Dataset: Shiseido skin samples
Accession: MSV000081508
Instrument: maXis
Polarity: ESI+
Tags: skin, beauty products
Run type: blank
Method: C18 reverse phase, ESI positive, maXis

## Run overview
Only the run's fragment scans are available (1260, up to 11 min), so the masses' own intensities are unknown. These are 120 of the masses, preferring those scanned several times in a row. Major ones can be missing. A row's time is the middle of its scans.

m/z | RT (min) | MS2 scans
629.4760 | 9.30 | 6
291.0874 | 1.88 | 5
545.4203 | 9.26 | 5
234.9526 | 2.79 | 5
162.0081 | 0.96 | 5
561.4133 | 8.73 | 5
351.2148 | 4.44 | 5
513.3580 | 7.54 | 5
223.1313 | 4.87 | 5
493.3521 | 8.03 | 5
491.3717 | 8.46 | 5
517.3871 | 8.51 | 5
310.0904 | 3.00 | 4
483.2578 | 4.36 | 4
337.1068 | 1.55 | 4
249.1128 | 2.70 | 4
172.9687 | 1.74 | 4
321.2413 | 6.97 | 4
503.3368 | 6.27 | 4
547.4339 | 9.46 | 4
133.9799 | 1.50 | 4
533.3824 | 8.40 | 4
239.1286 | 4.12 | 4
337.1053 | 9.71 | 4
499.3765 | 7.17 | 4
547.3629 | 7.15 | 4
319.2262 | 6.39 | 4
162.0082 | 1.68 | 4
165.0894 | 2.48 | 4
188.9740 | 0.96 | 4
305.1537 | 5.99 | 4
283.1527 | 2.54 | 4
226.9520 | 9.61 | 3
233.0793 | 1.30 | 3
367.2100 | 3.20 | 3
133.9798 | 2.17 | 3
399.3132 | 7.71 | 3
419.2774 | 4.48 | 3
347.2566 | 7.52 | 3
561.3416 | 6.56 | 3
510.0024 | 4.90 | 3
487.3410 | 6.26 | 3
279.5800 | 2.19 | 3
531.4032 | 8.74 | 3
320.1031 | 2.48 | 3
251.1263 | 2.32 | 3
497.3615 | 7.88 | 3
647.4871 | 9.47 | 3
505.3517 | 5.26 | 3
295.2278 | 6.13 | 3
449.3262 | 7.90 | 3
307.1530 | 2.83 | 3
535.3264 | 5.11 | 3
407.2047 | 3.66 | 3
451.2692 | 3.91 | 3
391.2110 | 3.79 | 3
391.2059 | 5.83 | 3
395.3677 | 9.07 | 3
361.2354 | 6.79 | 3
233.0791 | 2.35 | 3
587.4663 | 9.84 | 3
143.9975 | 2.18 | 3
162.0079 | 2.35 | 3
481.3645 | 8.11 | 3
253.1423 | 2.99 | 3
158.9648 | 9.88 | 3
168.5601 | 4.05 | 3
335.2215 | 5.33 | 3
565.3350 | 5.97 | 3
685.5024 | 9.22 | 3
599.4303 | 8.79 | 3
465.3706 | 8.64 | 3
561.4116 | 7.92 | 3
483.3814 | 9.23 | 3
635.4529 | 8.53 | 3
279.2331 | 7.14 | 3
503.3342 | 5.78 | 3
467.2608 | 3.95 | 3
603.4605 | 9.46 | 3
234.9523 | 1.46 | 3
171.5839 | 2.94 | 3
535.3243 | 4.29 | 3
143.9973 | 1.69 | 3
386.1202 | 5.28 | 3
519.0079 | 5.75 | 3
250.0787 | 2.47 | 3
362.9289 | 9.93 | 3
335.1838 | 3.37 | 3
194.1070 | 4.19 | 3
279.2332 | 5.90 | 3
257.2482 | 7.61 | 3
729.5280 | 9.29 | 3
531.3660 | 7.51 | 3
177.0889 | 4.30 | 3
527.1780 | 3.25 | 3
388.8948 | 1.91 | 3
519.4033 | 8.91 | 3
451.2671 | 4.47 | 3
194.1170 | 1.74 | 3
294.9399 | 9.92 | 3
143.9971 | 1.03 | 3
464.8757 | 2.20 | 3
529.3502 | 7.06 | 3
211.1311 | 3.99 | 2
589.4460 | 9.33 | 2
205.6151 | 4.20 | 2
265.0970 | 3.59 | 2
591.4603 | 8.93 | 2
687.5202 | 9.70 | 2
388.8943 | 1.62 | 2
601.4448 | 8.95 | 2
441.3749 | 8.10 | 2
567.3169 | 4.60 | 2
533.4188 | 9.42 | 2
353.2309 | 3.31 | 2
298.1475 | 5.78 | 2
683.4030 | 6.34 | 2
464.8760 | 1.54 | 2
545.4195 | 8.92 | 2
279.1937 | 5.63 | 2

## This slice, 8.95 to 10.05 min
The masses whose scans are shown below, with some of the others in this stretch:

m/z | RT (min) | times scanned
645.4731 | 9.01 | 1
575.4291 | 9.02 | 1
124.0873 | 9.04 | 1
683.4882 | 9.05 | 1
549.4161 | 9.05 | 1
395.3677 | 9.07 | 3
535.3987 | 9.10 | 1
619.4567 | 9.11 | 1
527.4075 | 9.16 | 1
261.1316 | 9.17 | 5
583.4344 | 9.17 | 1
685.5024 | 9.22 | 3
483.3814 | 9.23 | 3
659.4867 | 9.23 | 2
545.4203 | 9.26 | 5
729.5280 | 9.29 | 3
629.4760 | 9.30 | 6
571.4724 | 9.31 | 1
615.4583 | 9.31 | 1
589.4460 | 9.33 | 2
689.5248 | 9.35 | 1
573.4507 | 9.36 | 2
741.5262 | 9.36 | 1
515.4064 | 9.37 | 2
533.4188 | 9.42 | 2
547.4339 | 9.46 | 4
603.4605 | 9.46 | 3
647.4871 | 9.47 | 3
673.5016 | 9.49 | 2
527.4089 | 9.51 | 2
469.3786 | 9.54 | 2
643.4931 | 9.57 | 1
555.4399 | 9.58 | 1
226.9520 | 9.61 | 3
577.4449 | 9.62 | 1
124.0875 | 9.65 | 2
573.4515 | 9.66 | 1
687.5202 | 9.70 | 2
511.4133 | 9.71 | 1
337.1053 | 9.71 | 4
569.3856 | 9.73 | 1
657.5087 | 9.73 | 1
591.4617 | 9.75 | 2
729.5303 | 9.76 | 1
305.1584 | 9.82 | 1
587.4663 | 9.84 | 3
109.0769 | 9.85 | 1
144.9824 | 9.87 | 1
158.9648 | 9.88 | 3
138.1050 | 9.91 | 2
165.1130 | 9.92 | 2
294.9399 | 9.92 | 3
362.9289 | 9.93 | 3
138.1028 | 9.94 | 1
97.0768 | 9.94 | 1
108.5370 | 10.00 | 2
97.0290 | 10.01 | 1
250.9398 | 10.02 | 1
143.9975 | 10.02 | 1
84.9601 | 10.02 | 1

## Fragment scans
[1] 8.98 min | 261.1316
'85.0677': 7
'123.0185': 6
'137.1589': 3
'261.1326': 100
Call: Best ion formula, uncertain: C10H22NaO6+. Another ion of the same compound would help confirm this.

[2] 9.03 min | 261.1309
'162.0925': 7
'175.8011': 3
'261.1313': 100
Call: Best ion formula, uncertain: C10H22NaO6+. Another ion of the same compound would help confirm this.

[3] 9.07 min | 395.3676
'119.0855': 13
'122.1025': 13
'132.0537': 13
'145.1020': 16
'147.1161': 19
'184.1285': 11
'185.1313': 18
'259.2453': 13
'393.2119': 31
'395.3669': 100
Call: No confident match or formula.

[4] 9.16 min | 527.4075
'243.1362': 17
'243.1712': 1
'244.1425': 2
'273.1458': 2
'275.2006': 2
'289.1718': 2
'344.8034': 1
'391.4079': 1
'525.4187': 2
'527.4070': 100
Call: Best ion formula, uncertain: C32H56NaO4+. (p = 0.54).
Fragment ions:
243.1712 C15H24NaO+
527.4070 C32H56NaO4+ precursor

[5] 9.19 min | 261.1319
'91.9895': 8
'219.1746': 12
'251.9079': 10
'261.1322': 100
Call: Composition C10H22NaO6+; not identified further. Another ion of the same compound would help confirm this.

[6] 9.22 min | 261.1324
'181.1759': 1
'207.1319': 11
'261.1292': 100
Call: Composition C10H22NaO6+; not identified further. Another ion of the same compound would help confirm this.

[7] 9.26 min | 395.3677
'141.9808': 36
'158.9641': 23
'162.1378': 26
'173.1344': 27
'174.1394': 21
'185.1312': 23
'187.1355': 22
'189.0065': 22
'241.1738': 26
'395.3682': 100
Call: Best ion formula, uncertain: C29H47+. This spectrum alone may not be enough to confirm it.

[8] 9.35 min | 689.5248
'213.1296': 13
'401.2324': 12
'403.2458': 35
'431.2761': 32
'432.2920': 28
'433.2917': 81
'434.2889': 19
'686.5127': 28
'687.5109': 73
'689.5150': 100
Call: Ranked ion formulas (unconfirmed): C37H74N2O7P+, score 0.09.

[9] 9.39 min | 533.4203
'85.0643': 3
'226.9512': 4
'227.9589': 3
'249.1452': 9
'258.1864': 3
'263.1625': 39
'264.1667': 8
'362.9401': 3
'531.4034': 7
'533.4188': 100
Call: Best ion formula, uncertain: C33H57O5+. (p = 0.54).
Fragment ions:
85.0643 C5H9O+
263.1625 C16H23O3+
533.4188 C33H57O5+ precursor

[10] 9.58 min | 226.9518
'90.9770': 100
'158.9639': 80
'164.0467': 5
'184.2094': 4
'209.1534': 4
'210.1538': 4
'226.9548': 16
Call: Reads as salt cluster ion. A better scan would help confirm this. (p = 0.95)

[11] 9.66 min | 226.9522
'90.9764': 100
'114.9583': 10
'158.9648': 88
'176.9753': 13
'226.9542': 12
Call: Reads as salt cluster ion. A better scan would help confirm this. (p = 0.95)

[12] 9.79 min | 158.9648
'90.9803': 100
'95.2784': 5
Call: Reads as salt cluster ion. A better scan would help confirm this. (p = 0.92)

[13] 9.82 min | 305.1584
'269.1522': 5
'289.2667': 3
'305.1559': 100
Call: Composition C12H26NaO7+; not identified further. Another ion of the same compound would help confirm this.

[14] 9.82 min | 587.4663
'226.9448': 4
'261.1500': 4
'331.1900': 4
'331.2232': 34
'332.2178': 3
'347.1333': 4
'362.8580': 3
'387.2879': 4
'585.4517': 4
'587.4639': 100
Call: Ranked ion formulas (unconfirmed): C37H63O5+, score 0.18.

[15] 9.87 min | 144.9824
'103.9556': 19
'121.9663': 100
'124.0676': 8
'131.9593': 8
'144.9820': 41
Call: Reads as inorganic or metal-containing ion. (p = 0.80)

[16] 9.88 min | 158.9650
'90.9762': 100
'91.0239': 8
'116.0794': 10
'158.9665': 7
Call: Reads as salt cluster ion. A better scan would help confirm this. (p = 0.95)

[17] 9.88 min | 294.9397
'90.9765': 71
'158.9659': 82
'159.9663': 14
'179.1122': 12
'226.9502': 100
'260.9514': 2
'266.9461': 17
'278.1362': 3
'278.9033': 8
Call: Reads as salt cluster ion. (p = 0.97)

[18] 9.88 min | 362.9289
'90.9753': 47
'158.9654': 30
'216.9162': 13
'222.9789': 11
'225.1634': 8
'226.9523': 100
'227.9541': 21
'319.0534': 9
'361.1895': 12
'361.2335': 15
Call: Reads as salt cluster ion. (p = 0.80)

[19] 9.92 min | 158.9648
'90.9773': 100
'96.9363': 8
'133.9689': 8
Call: Reads as salt cluster ion. A better scan would help confirm this. (p = 0.95)

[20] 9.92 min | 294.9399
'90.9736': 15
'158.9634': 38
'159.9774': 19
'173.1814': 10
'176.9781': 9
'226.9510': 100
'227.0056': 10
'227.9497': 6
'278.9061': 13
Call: Reads as salt cluster ion. (p = 0.97)

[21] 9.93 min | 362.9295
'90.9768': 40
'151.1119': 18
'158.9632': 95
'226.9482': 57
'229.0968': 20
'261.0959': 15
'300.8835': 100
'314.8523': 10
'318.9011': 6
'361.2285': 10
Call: Reads as salt cluster ion. (p = 0.80)

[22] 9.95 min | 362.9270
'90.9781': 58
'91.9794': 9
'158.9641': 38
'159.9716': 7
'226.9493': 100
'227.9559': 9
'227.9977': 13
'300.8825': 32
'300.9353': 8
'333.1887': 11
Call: Reads as salt cluster ion. (p = 0.80)

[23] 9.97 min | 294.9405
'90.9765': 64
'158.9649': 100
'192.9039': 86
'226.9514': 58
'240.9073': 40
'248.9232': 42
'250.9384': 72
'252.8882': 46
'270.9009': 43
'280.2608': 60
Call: Reads as salt cluster ion. A better scan would help confirm this. (p = 0.94)

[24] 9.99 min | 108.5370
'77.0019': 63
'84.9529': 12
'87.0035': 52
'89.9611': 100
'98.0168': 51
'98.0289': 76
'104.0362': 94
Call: Reads as inorganic or metal-containing ion. A better scan would help confirm this. (p = 0.77)

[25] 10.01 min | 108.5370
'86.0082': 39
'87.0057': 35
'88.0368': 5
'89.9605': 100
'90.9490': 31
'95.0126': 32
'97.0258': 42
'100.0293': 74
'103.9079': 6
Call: Reads as inorganic or metal-containing ion. A better scan would help confirm this. (p = 0.78)

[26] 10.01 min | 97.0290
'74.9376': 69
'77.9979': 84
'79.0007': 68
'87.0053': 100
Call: Best ion formula, uncertain: C5H5O2+. A better scan would help confirm this.

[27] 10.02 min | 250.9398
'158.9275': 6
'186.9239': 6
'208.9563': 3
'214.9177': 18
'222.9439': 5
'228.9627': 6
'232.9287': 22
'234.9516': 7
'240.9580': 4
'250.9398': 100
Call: Reads as inorganic or metal-containing ion. (p = 0.80)

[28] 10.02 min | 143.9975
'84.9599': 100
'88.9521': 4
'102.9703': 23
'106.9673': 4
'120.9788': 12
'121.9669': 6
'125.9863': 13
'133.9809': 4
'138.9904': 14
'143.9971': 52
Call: Reads as inorganic or metal-containing ion. (p = 0.80)

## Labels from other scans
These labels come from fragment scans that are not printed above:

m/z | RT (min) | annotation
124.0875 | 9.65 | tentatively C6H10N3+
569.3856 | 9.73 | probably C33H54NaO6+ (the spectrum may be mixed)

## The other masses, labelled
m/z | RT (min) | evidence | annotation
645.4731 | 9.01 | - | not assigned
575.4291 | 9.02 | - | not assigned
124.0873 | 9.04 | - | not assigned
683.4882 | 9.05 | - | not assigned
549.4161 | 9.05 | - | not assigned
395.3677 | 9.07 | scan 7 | tentatively C29H47+
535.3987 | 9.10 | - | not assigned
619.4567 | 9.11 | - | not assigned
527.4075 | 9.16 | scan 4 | tentatively C32H56NaO4+
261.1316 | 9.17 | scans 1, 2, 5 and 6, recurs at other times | tentatively C10H22NaO6+ (perhaps background, or a peak's tail)
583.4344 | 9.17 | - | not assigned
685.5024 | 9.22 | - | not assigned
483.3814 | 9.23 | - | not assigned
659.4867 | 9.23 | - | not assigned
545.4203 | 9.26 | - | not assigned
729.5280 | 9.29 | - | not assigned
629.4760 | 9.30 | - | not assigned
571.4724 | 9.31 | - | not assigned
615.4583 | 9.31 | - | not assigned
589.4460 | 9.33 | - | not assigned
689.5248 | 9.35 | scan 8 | not assigned
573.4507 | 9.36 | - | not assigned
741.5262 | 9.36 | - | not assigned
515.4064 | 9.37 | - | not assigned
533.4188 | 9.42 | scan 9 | tentatively C33H57O5+
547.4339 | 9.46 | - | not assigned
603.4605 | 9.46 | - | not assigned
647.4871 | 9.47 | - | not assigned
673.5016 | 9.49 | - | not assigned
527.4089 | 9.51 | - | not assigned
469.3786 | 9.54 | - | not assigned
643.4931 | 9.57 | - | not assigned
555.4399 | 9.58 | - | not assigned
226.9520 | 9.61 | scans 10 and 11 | probably a salt cluster ion
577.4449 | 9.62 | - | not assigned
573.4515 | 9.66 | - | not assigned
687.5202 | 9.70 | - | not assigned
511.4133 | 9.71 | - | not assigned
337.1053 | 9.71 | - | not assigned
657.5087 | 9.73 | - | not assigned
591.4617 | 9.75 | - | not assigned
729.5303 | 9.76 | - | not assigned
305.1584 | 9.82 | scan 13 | probably C12H26NaO7+
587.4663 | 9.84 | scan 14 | not assigned
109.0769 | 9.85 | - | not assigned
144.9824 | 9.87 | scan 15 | probably an inorganic or metal-containing ion
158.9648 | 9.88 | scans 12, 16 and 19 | probably a salt cluster ion
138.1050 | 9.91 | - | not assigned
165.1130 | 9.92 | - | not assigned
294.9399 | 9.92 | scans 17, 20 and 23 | probably a salt cluster ion
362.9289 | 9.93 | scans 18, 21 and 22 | probably a salt cluster ion
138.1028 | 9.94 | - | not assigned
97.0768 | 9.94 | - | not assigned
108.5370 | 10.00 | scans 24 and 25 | probably an inorganic or metal-containing ion
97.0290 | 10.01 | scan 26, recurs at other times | tentatively C5H5O2+ (perhaps background, or a peak's tail)
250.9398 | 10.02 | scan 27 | probably an inorganic or metal-containing ion
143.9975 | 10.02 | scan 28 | probably an inorganic or metal-containing ion
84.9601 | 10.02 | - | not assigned